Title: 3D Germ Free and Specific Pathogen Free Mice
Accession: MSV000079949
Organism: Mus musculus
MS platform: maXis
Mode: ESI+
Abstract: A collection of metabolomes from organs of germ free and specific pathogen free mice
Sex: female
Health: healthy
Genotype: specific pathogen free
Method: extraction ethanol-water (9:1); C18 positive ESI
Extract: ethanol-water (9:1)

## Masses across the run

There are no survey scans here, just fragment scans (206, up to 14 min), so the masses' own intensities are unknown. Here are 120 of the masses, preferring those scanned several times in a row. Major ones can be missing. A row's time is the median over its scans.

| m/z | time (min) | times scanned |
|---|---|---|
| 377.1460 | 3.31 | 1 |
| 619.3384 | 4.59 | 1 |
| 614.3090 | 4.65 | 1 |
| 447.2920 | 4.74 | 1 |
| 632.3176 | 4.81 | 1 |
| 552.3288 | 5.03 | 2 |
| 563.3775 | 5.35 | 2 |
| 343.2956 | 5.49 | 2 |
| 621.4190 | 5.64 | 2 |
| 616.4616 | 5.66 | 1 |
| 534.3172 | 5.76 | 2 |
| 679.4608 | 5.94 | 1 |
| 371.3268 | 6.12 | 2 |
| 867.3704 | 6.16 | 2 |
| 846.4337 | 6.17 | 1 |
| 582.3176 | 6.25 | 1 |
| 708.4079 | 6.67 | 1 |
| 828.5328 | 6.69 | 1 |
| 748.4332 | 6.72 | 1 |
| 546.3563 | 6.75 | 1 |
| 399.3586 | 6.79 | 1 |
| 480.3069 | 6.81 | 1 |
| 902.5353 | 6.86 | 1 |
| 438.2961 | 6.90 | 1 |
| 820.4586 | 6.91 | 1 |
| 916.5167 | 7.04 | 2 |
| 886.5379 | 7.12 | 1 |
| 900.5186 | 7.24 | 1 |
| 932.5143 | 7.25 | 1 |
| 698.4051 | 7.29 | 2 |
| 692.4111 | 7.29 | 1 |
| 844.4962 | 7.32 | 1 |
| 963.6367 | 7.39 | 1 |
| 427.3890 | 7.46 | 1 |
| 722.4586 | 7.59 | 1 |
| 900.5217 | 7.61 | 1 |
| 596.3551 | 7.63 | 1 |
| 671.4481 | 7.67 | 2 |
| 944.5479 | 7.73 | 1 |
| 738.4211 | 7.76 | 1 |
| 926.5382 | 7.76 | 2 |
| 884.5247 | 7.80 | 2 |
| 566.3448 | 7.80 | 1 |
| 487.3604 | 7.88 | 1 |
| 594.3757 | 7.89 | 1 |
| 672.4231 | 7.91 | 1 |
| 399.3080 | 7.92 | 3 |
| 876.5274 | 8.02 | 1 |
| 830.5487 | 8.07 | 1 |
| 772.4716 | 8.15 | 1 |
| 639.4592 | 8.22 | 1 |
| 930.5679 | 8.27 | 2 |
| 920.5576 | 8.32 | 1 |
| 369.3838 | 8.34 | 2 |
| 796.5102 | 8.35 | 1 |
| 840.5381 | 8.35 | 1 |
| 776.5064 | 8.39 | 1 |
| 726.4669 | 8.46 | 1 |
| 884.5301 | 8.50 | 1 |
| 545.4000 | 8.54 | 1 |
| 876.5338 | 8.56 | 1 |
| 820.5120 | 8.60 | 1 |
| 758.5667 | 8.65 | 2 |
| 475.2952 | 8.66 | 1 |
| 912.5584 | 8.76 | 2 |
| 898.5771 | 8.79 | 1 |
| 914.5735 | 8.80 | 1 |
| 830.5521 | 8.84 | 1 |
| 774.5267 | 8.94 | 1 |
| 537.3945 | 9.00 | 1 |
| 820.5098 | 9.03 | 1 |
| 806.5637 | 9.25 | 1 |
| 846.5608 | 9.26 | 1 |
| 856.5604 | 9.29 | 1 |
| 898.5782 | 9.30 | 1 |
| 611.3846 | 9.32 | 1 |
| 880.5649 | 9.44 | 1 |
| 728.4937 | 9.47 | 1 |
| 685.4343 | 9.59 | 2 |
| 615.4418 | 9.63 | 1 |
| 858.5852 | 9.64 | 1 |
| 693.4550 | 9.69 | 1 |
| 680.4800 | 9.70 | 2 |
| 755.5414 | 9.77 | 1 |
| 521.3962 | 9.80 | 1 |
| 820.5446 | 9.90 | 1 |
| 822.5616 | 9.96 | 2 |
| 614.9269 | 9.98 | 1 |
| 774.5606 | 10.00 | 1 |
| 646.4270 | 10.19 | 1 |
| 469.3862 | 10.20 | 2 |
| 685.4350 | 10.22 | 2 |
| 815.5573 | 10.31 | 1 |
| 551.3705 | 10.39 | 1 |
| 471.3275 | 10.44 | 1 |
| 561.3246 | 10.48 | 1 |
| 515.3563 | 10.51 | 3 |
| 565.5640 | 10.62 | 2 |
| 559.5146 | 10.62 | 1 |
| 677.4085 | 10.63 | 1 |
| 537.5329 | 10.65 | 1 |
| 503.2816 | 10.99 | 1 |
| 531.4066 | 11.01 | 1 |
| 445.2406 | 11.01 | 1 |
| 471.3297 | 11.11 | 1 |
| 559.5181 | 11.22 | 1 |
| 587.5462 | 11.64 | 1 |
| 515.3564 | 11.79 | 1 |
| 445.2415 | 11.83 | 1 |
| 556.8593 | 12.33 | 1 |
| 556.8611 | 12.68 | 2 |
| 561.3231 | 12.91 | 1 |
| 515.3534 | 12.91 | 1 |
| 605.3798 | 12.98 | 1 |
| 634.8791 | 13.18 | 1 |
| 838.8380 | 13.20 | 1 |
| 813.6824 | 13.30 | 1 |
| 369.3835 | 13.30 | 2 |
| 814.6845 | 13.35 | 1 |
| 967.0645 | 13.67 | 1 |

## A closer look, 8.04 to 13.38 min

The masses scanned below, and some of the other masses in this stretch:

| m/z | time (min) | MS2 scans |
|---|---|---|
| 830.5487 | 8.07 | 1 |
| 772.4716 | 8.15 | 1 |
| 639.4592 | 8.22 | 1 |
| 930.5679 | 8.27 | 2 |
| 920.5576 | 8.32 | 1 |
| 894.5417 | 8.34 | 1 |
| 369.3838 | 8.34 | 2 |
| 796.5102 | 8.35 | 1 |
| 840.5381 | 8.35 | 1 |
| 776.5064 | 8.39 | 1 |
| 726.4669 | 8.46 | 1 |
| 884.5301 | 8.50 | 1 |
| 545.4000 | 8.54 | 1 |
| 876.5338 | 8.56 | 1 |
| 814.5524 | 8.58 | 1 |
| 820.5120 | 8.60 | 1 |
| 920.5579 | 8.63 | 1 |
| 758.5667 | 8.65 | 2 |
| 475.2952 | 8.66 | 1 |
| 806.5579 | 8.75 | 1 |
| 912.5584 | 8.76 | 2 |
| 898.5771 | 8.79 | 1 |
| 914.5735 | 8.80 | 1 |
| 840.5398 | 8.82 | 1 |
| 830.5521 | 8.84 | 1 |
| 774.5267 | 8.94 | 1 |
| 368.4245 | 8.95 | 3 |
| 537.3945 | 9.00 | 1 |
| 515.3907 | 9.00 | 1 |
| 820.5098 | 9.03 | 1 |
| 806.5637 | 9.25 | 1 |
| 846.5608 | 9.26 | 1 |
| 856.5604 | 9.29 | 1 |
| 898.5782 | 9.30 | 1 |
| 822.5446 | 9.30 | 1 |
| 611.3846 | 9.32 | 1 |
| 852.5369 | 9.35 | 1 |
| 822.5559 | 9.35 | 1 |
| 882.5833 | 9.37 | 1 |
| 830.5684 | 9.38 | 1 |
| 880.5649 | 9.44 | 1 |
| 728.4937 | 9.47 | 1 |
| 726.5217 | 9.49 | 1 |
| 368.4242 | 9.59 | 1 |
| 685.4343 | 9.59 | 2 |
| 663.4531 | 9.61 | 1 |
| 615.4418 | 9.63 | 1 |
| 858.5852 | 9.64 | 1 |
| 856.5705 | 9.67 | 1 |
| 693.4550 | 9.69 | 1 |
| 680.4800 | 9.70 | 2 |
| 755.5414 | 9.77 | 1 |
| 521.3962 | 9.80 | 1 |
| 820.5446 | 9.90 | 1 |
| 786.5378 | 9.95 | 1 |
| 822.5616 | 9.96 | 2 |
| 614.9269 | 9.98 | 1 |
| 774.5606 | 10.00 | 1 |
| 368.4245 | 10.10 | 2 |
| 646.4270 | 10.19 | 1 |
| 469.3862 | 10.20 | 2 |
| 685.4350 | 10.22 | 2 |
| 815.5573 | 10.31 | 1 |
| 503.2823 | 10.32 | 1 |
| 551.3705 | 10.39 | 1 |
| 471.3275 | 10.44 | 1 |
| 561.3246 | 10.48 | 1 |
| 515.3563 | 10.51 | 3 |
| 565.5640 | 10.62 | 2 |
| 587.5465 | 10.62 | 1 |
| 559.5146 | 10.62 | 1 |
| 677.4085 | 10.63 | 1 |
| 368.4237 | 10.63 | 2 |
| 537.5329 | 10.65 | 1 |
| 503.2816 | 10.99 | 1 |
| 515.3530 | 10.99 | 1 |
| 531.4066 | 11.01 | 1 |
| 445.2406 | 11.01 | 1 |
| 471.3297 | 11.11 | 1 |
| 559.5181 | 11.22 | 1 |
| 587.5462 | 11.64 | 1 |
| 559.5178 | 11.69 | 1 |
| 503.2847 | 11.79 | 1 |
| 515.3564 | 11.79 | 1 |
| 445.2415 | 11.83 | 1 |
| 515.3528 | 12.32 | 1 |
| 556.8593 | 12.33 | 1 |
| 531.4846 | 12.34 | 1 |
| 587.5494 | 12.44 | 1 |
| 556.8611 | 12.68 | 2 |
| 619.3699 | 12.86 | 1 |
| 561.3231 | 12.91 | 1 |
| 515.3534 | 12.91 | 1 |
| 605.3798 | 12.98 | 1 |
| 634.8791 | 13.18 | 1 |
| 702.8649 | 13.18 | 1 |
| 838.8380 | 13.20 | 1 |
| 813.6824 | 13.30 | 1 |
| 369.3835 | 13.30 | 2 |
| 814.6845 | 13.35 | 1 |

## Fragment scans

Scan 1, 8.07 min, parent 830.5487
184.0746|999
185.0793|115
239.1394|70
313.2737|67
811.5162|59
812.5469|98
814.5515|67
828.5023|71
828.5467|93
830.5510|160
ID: Tentative composition C44H81NO11P+. This scan alone may not settle the call. Confidence 0.89.
Peak assignments: 812.5469 C44H79NO10P+ (loss of H2O) | 313.2737 C19H37O3+ | 239.1394 C10H24O4P+

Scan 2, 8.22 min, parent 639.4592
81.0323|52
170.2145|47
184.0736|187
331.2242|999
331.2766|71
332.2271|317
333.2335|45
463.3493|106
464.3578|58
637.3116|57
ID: Tentative composition C38H64NaO6+. Confidence 0.81.
Peak assignments: 331.2242 C19H32NaO3+

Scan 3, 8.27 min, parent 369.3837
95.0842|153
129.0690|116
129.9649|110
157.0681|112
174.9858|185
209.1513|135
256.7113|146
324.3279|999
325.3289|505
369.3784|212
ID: Tentative composition C23H49N2O+.

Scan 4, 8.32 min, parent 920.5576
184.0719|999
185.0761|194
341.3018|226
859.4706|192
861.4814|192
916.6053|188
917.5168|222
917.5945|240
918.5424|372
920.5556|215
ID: Tentative composition C48H84NNaO12P+. This ion alone may not settle the call.

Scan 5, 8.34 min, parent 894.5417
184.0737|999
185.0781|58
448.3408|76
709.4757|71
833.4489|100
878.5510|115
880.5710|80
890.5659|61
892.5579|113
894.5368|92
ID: Tentative composition C46H82NNaO12P+. This ion alone may not settle the call. Confidence 0.87.
Peak assignments: 894.5368 C46H82NNaO12P+ (precursor) | 709.4757 C38H71NaO8P+ (loss of C8H11NO4)

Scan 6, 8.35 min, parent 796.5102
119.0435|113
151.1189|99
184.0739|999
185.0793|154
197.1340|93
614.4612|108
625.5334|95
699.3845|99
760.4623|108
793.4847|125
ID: A weak lead: PS 37:5, C43H74NO10P, [M+H]+. This scan alone may not settle the call. Confidence 0.54.

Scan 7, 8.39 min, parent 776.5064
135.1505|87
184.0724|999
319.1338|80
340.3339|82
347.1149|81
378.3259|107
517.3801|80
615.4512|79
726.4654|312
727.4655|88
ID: A weak lead: PS 34:2;O, C40H74NO11P, [M+H]+. Confidence 0.57.
Peak assignments: 615.4512 C38H64O4P+ | 319.1338 C21H19O3+

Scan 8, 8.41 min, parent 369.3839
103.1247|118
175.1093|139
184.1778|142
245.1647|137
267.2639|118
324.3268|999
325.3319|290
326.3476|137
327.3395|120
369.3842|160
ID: Tentative composition C23H49N2O+.

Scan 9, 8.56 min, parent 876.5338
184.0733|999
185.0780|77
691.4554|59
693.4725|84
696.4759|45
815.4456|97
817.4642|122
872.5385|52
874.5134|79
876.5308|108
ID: A weak lead: PC 40:9;O3, C48H78NO11P, [M+H]+. This scan alone may not settle the call. Confidence 0.63.
Peak assignments: 876.5308 C48H79NO11P+ (precursor) | 817.4642 C45H70O11P+ (loss of C3H9N) | 696.4759 C42H67NO5P+ (loss of C6H12O6)

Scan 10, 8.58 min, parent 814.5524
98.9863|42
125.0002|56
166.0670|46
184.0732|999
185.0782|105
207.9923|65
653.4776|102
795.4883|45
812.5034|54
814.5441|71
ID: Likely the lipid PC 36:4;O2 (C44H80NO10P, [M+H]+). This scan alone may not settle the call. Confidence 0.80.
Peak assignments: 125.0002 C2H6O4P+

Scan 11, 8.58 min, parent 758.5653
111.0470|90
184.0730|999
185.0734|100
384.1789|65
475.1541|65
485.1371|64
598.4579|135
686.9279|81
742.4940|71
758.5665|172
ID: Level 3: PC 34:2 | C42H80NO8P | [M+H]+. Sum composition; the individual chains are not resolved.
Peak assignments: 758.5665 C42H81NO8P+ (precursor) | 598.4579 C34H65NO5P+ (loss of C8H16O3)

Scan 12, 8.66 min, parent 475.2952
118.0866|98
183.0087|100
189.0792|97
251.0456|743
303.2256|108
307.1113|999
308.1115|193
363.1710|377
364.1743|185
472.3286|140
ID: Ion formula C28H44O4P+; adduct and structure open. This scan alone may not settle the call.

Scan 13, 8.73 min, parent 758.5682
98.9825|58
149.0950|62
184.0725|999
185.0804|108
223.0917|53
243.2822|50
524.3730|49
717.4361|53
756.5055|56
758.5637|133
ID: PC 34:2, C42H80NO8P, [M+H]+; phosphatidylcholine by its class-specific fragments. Sum composition; the individual chains are not resolved.
Peak assignments: 758.5637 C42H81NO8P+ (precursor) | 524.3730 C26H55NO7P+ | 185.0804 C9H13O4+

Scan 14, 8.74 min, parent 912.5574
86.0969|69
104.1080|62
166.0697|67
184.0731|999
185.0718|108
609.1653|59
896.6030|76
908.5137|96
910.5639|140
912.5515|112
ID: Tentative composition C48H83NO13P+. Confidence 0.58.
Peak assignments: 912.5515 C48H83NO13P+ (precursor) | 86.0969 C5H12N+

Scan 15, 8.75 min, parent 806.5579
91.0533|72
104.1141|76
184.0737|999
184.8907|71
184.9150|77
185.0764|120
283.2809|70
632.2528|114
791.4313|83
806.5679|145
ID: Tentative composition C42H81NO11P+. This scan alone may not settle the call. Confidence 0.78.
Peak assignments: 91.0533 C7H7+

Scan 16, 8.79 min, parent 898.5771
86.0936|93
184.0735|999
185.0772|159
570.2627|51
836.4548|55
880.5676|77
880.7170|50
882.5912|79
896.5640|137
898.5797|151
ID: Ion formula C48H85NO12P+; adduct and structure open. Confidence 0.97.
Peak assignments: 898.5797 C48H85NO12P+ (precursor) | 880.5676 C48H83NO11P+ (loss of H2O)

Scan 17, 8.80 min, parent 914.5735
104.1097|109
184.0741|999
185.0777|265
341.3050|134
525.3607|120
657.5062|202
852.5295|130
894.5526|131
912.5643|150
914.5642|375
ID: Ion C48H85NO13P+, likely [M+H]+ of C48H84NO13P; structure open. Confidence 0.74.
Possible structures for C48H84NO13P [M+H]+ (probability): CCCCCc1oc(CCCCCCCCC(=O)OC(COC(=O)CCCC=CCC2C(O)CC(O)OC2C=CC(O)CCCCC)COP(=O)([O-])OCC[N+](C)(C)C)c(C)c1C 0.07 | CCCCCc1oc(CCCCCCCCC(=O)OCC(COP(=O)([O-])OCC[N+](C)(C)C)OC(=O)CCCC=CCC2C(O)CC(O)OC2C=CC(O)CCCCC)c(C)c1C 0.05 | CCCCCC(O)C=CC1OC(O)CC(O)C1CC=CCCCC(=O)OC(COC(=O)CCCCCCCCCCc1oc(CCC)c(C)c1C)COP(=O)([O-])OCC[N+](C)(C)C 0.04 | CCCCCC(O)C=CC1OC(O)CC(O)C1CC=CCCCC(=O)OCC(COP(=O)([O-])OCC[N+](C)(C)C)OC(=O)CCCCCCCCCCc1oc(CCC)c(C)c1C 0.04 | none of these 0.80
Peak assignments: 341.3050 C21H41O3+

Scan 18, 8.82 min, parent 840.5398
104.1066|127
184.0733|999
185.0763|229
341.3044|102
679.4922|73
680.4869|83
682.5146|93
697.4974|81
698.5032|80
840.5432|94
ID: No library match. Formula: undetermined. By mass alone: 104.1066 C5H14NO+.

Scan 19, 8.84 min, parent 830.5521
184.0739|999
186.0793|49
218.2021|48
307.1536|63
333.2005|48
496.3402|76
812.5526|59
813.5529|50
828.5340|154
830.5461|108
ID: Likely the lipid PC 36:4;O3 (C44H80NO11P, [M+H]+). Confidence 0.74.
Peak assignments: 830.5461 C44H81NO11P+ (precursor) | 496.3402 C24H51NO7P+ | 307.1536 C17H23O5+

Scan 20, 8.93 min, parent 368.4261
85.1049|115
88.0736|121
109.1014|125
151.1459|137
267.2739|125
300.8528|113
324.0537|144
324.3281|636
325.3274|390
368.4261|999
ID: Tentative composition C25H54N+. This scan alone may not settle the call. Much of the strong signal is not assigned to this ion.

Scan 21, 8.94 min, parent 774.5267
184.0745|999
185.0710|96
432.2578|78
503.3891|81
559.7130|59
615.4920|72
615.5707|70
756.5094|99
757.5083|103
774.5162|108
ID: Tentative composition C41H77NO10P+.

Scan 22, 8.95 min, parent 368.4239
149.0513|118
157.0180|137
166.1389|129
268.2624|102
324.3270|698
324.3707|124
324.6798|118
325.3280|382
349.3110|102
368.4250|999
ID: Tentative composition C25H54N+. This scan alone may not settle the call. Much of the strong signal is not assigned to this ion.

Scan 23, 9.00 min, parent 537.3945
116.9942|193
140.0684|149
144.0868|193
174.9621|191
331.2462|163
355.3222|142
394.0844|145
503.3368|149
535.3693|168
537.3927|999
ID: Tentative composition C35H53O4+. This scan alone may not settle the call. Much of the strong signal is not assigned to this ion.

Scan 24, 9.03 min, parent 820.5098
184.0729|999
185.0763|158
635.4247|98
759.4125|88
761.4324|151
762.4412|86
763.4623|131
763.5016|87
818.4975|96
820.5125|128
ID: Tentative composition C43H76NNaO10P+. This ion alone may not settle the call. Confidence 0.73.
Peak assignments: 820.5125 C43H76NNaO10P+ (precursor) | 761.4324 C40H67NaO10P+ (loss of C3H9N)

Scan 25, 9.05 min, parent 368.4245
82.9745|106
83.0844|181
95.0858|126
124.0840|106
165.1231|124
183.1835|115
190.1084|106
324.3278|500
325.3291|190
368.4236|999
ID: Tentative composition C25H54N+.

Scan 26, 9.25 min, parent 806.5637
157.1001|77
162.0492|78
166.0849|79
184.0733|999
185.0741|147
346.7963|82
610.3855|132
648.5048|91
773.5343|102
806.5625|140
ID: A weak lead: PC 38:6, C46H80NO8P, [M+H]+. This scan alone may not settle the call. Confidence 0.65.
Peak assignments: 806.5625 C46H81NO8P+ (precursor) | 773.5343 C45H76NO7P+• | 610.3855 C33H57NO7P+ (loss of C13H24O)

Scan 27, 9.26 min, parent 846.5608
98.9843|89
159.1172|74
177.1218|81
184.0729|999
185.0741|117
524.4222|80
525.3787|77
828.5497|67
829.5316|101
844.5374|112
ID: Likely the lipid PC 40:8;O (C48H80NO9P, [M+H]+). Confidence 0.74.
Peak assignments: 828.5497 C48H79NO8P+ (loss of H2O) | 524.4222 C31H59NO3P+ | 159.1172 C12H15+ | 98.9843 H4O4P+

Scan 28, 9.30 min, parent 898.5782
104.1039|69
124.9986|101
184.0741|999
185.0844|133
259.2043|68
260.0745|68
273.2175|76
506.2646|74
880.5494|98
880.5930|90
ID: Ion C48H85NO12P+, likely [M+H]+ of C48H84NO12P; structure open. Confidence 0.74.
Peak assignments: 506.2646 C27H41NO6P+ | 259.2043 C18H27O+ | 185.0844 C12H11NO+•

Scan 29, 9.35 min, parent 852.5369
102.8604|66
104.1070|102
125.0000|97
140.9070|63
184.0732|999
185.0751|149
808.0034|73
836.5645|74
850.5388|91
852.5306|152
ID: Ion C46H79NO11P+, likely [M+H]+ of C46H78NO11P; structure open. Confidence 0.81. Likely class: Glycerophospholipids.
Possible structures for C46H78NO11P [M+H]+ (probability): CCC=CCC=CCC=CCC=CCCCCC(=O)OC(COC(=O)CCCC=CCC1C(O)CC(O)C1C=CC(O)CCCCC)COP(=O)([O-])OCC[N+](C)(C)C 0.14 | CCCCCC=CCC=CCC=CCC=CCCCC(=O)OCC(COP(=O)([O-])OCC[N+](C)(C)C)OC(=O)CC=CCC1C(O)CC(O)C1C=CC(O)CCCCC 0.05 | CCCCCC=CCC=CCC=CCC=CCCCC(=O)OC(COC(=O)CC=CCC1C(O)CC(O)C1C=CC(O)CCCCC)COP(=O)([O-])OCC[N+](C)(C)C 0.03 | CCC=CCC=CCC=CCC=CCCCCC(=O)OCC(COP(=O)([O-])OCC[N+](C)(C)C)OC(=O)CCCC=CCC1C(O)CC(O)C1C=CC(O)CCCCC 0.03 | CCC=CCC=CCC=CCC=CCCCCCCC(=O)OCC(COP(=O)([O-])OCC[N+](C)(C)C)OC(=O)CC=CCC1C(O)CC(O)C1C=CC(O)CCCCC 0.03 | none of these 0.72
Peak assignments: 852.5306 C46H79NO11P+ (precursor) | 125.0000 C2H6O4P+ | 104.1070 C5H14NO+

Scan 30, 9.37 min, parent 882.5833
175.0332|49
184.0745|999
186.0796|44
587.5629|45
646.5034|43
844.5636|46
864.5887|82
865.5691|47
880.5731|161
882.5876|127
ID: Ion C48H85NO11P+, likely [M+H]+ of C48H84NO11P; structure open. Confidence 0.74.
Possible structures for C48H84NO11P [M+H]+ (probability): PC(PGF2alpha/20:3(5Z,8Z,11Z)), CCCCCCCCC=CCC=CCC=CCCCC(=O)OC(COC(=O)CCCC=CCC1C(O)CC(O)C1C=CC(O)CCCCC)COP(=O)([O-])OCC[N+](C)(C)C 0.06 | none of these 0.94
Peak assignments: 882.5876 C48H85NO11P+ (precursor) | 646.5034 C39H68NO6+ | 587.5629 C36H75O5+

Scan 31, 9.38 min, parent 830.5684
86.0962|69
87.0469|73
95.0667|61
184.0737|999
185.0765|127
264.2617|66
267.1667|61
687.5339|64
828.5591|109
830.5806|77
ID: PC 40:8, C48H80NO8P, [M+H]+; phosphatidylcholine by its class-specific fragments.
Peak assignments: 86.0962 C5H12N+

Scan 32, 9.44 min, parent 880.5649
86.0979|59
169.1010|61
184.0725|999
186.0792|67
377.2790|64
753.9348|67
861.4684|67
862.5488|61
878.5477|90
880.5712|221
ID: Tentative composition C48H83NO11P+. Confidence 0.57.
Peak assignments: 880.5712 C48H83NO11P+ (precursor) | 169.1010 C13H13+

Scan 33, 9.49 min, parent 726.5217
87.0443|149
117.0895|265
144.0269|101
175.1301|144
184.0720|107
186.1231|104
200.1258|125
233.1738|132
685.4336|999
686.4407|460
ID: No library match. Formula: undetermined. By mass alone: 87.0443 C4H7O2+.

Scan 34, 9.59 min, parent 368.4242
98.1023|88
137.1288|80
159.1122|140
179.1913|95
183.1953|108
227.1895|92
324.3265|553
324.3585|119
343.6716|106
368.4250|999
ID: Tentative composition C25H54N+. This scan alone may not settle the call. Much of the strong signal is not assigned to this ion.

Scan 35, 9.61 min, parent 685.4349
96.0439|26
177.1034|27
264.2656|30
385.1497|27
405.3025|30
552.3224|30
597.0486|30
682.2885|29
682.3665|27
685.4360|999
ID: Ion formula C42H63NaO4P+; adduct and structure open. This ion alone may not settle the call.

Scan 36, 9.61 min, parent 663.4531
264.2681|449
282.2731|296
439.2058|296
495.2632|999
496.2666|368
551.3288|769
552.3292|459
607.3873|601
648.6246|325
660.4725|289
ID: Tentatively Tris(2,4-di-tert-butylphenyl)phosphate, CC(C)(C)c1ccc(OP(=O)(Oc2ccc(C(C)(C)C)cc2C(C)(C)C)Oc2ccc(C(C)(C)C)cc2C(C)(C)C)c(C(C)(C)C)c1 (C42H63O4P, [M+H]+). Much of the strong signal is not assigned to this ion.

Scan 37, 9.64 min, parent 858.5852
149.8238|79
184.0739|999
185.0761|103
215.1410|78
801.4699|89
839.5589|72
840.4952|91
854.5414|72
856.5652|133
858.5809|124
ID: Ion C46H85NO11P+, likely [M+H]+ of C46H84NO11P; structure open. Confidence 0.79. Likely class: Glycerophospholipids.

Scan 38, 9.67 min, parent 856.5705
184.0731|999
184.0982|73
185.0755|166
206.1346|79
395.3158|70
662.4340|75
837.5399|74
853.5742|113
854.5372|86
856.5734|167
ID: A weak lead: PC 38:5;O3, C46H82NO11P, [M+H]+. Confidence 0.57.
Peak assignments: 856.5734 C46H83NO11P+ (precursor) | 395.3158 C24H43O4+

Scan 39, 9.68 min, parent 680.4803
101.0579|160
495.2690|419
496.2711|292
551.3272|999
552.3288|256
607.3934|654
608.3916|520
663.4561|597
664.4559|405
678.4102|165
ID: [M+NH4]+ of C42H63O4P; a weak lead is Tris(2,4-di-tert-butylphenyl)phosphate, CC(C)(C)c1ccc(OP(=O)(Oc2ccc(C(C)(C)C)cc2C(C)(C)C)Oc2ccc(C(C)(C)C)cc2C(C)(C)C)c(C(C)(C)C)c1 or something close to it. Confidence 0.57. Likely class: Organic phosphoric acids and derivatives.
Possible structures for C42H63O4P [M+NH4]+ (probability): Tris(2,4-di-tert-butylphenyl)phosphate, CC(C)(C)c1ccc(OP(=O)(Oc2ccc(C(C)(C)C)cc2C(C)(C)C)Oc2ccc(C(C)(C)C)cc2C(C)(C)C)c(C(C)(C)C)c1 0.43 | none of these 0.57
Peak assignments: 663.4561 C42H64O4P+ (loss of NH3) | 607.3934 C38H56O4P+ (loss of C4H11N) | 551.3272 C34H48O4P+ (loss of C8H19N) | 496.2711 C30H41O4P+• | 495.2690 C30H40O4P+ (loss of C12H27N)

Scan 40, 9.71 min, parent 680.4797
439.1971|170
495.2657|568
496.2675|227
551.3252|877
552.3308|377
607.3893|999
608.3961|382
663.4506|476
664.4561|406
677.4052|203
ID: [M+NH4]+ of C42H63O4P, probably Tris(2,4-di-tert-butylphenyl)phosphate, CC(C)(C)c1ccc(OP(=O)(Oc2ccc(C(C)(C)C)cc2C(C)(C)C)Oc2ccc(C(C)(C)C)cc2C(C)(C)C)c(C(C)(C)C)c1. Confidence 0.80. Likely class: Organic phosphoric acids and derivatives.
Possible structures for C42H63O4P [M+NH4]+ (probability): Tris(2,4-di-tert-butylphenyl)phosphate, CC(C)(C)c1ccc(OP(=O)(Oc2ccc(C(C)(C)C)cc2C(C)(C)C)Oc2ccc(C(C)(C)C)cc2C(C)(C)C)c(C(C)(C)C)c1 0.80 | none of these 0.20
Peak assignments: 663.4506 C42H64O4P+ (loss of NH3) | 608.3961 C38H57O4P+• | 607.3893 C38H56O4P+ (loss of C4H11N) | 551.3252 C34H48O4P+ (loss of C8H19N) | 495.2657 C30H40O4P+ (loss of C12H27N)

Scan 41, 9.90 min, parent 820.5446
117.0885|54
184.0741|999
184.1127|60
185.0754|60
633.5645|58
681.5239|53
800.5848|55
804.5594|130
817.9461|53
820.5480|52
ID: A weak lead: PC 38:7;O, C46H78NO9P, [M+H]+. Confidence 0.57.
Peak assignments: 820.5480 C46H79NO9P+ (precursor) | 681.5239 C40H74O6P+ (loss of C6H5NO3) | 184.1127 C13H14N+

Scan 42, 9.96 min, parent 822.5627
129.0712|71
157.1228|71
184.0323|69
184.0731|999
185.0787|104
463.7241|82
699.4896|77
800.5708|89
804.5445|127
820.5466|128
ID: Likely the lipid PC 38:6;O (C46H80NO9P, [M+H]+). Confidence 0.74.
Peak assignments: 157.1228 C9H17O2+

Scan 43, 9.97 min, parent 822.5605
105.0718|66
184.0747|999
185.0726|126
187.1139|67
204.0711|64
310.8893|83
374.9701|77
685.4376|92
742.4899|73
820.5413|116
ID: Ion C46H81NO9P+, likely [M+H]+ of C46H80NO9P; structure open. Confidence 0.74.

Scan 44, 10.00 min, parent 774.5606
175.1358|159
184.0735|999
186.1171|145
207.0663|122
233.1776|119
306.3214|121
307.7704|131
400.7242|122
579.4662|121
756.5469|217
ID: Tentative composition C42H81NO9P+. This scan alone may not settle the call. Confidence 0.81.
Peak assignments: 233.1776 C15H23NO+• | 207.0663 C11H11O4+ | 175.1358 C12H17N+•

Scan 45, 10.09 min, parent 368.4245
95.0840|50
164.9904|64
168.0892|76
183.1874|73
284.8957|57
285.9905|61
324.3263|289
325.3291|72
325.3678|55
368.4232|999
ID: Tentative composition C25H54N+. This scan alone may not settle the call.

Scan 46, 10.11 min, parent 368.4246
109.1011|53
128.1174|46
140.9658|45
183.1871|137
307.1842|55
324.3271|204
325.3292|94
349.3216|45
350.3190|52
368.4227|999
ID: Tentative composition C25H54N+. This scan alone may not settle the call.

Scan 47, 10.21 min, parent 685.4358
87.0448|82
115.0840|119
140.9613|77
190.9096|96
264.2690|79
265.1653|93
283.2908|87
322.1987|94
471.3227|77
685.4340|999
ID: Tentative composition C42H63NaO4P+. This ion alone may not settle the call.

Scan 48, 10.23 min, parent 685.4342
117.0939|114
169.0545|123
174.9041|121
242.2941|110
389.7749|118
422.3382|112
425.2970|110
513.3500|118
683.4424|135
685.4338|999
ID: Tentative composition C42H63NaO4P+. This ion alone may not settle the call.

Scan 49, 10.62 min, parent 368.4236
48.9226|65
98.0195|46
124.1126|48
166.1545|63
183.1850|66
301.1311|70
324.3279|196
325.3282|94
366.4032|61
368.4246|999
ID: Tentative composition C25H54N+. This scan alone may not settle the call.

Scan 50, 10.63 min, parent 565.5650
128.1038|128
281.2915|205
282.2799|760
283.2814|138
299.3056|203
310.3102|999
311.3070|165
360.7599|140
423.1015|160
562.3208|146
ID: Tentative composition C36H73N2O2+. Much of the strong signal is not assigned to this ion.

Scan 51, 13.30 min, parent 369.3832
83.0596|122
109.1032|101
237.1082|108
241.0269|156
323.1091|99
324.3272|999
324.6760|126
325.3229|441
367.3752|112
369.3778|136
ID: Tentative composition C23H49N2O+. Confidence 0.85.
Possible structures for C23H48N2O [M+H]+ (probability): Stearamidopropyl dimethylamine, CCCCCCCCCCCCCCCCCC(=O)NCCCN(C)C 0.31 | N-[3-(dimethylamino)propyl]-16-methylheptadecanamide, CC(C)CCCCCCCCCCCCCCC(=O)NCCCN(C)C 0.23 | N-[1-(dimethylamino)propan-2-yl]octadecanamide, CCCCCCCCCCCCCCCCCC(=O)NC(C)CN(C)C 0.08 | none of these 0.38
Peak assignments: 325.3229 C20H41N2O+ (loss of C3H8) | 324.3272 C21H42NO+ (loss of C2H7N) | 83.0596 C4H7N2+

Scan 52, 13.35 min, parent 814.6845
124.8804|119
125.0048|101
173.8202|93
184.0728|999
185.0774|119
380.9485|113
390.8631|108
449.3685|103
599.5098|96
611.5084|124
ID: A weak lead: SM 42:2;O2, C47H93N2O6P, [M+H]+. The selected precursor is its M+1 isotope peak. Confidence 0.59.

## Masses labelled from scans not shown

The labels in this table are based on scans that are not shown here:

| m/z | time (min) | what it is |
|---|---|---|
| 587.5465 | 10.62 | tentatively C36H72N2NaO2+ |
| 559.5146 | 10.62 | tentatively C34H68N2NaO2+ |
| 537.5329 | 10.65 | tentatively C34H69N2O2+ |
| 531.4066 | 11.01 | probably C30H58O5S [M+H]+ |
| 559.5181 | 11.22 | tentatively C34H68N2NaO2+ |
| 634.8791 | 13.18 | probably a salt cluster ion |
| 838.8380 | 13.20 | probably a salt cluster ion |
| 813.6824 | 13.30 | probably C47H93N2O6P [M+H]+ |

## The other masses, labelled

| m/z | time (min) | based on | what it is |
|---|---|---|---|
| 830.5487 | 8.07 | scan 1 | tentatively C44H81NO11P+ |
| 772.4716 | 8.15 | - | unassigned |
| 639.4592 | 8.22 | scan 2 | tentatively C38H64NaO6+ |
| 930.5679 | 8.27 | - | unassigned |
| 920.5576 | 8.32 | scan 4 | tentatively C48H84NNaO12P+ |
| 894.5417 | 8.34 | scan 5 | tentatively C46H82NNaO12P+ |
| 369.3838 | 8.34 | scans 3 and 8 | tentatively C23H49N2O+ |
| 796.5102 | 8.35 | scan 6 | tentatively PS 37:5, C43H74NO10P [M+H]+ |
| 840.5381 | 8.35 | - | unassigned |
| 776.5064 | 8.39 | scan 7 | tentatively PS 34:2;O, C40H74NO11P [M+H]+ |
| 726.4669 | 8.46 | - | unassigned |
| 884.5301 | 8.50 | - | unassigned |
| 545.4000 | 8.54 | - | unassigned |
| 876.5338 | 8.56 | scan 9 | tentatively PC 40:9;O3, C48H78NO11P [M+H]+ |
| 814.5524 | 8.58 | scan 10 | likely PC 36:4;O2, C44H80NO10P [M+H]+ |
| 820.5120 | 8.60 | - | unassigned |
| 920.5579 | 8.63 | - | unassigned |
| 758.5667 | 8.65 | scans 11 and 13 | PC 34:2, C42H80NO8P [M+H]+ |
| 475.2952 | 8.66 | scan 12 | probably C28H44O4P+ |
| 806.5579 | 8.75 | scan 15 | tentatively C42H81NO11P+ |
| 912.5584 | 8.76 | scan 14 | tentatively C48H83NO13P+ |
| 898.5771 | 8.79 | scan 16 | C48H85NO12P+ |
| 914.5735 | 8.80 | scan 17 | probably C48H84NO13P [M+H]+ |
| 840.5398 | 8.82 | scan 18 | unassigned |
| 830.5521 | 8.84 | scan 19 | likely PC 36:4;O3, C44H80NO11P [M+H]+ |
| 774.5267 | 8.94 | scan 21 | tentatively C41H77NO10P+ |
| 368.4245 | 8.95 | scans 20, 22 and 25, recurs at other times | tentatively C25H54N+ (the spectrum may be mixed) (perhaps background, or a peak's tail) |
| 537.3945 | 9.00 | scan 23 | tentatively C35H53O4+ (the spectrum may be mixed) |
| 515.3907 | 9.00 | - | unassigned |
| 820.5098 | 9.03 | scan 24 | tentatively C43H76NNaO10P+ |
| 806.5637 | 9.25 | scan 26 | tentatively PC 38:6, C46H80NO8P [M+H]+ |
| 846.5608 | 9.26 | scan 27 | likely PC 40:8;O, C48H80NO9P [M+H]+ |
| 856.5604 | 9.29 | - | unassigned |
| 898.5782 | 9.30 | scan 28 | probably C48H84NO12P [M+H]+ |
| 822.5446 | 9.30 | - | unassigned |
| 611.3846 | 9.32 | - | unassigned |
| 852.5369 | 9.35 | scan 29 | probably C46H78NO11P [M+H]+ |
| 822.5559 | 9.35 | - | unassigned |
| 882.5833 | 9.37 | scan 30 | probably C48H84NO11P [M+H]+ |
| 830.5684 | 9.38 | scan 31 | PC 40:8, C48H80NO8P [M+H]+ |
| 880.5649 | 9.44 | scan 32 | tentatively C48H83NO11P+ |
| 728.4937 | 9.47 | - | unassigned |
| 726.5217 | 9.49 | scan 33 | unassigned |
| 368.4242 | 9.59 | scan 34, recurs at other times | tentatively C25H54N+ (the spectrum may be mixed) (perhaps background, or a peak's tail) |
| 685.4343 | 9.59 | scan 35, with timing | probably [M+Na]+ of the molecule that gives 663.4531 (tentatively Tris(2,4-di-tert-butylphenyl)phosphate), usually a lab contaminant |
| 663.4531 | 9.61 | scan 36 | tentatively Tris(2,4-di-tert-butylphenyl)phosphate, C42H63O4P [M+H]+ (the spectrum may be mixed), usually a lab contaminant |
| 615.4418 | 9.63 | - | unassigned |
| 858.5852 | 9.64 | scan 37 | probably C46H84NO11P [M+H]+ |
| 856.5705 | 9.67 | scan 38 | tentatively PC 38:5;O3, C46H82NO11P [M+H]+ |
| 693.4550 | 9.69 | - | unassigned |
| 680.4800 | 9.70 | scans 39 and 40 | likely Tris(2,4-di-tert-butylphenyl)phosphate, C42H63O4P [M+NH4]+, usually a lab contaminant |
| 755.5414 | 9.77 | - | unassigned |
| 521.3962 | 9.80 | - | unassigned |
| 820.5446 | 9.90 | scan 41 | tentatively PC 38:7;O, C46H78NO9P [M+H]+ |
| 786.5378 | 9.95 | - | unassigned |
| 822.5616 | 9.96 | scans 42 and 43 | likely PC 38:6;O, C46H80NO9P [M+H]+ |
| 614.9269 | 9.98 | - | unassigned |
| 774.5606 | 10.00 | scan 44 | tentatively C42H81NO9P+ |
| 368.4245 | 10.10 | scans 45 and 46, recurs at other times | tentatively C25H54N+ (perhaps background, or a peak's tail) |
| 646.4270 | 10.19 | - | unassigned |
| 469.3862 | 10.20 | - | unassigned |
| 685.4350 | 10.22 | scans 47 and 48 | tentatively C42H63NaO4P+ |
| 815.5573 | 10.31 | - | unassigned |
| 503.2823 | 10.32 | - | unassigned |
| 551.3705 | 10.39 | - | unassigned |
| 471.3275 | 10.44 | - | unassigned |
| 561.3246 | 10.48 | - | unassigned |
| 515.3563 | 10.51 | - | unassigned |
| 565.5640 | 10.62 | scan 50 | tentatively C36H73N2O2+ (the spectrum may be mixed) |
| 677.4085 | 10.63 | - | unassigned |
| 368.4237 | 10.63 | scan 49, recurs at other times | tentatively C25H54N+ (perhaps background, or a peak's tail) |
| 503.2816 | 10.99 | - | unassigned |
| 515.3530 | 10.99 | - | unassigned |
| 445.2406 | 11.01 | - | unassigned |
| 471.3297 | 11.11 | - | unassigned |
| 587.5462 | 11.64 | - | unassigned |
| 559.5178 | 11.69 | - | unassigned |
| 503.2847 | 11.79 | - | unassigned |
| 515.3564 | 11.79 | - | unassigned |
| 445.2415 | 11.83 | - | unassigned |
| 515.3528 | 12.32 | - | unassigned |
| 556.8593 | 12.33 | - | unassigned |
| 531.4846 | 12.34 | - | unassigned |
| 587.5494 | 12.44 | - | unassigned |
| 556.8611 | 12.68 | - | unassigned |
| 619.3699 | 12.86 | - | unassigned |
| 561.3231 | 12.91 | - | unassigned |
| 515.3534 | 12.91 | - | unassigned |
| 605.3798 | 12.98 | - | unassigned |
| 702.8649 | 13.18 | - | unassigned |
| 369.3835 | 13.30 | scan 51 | tentatively C23H49N2O+ |
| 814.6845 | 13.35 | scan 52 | perhaps an isotope peak of C47H94N2O6P+ |

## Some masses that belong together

- At 9.61 min, 2 masses probably come from one molecule, tentatively Tris(2,4-di-tert-butylphenyl)phosphate (C42H63O4P), usually a lab contaminant: 663.4531 [M+H]+ and 685.4343 [M+Na]+.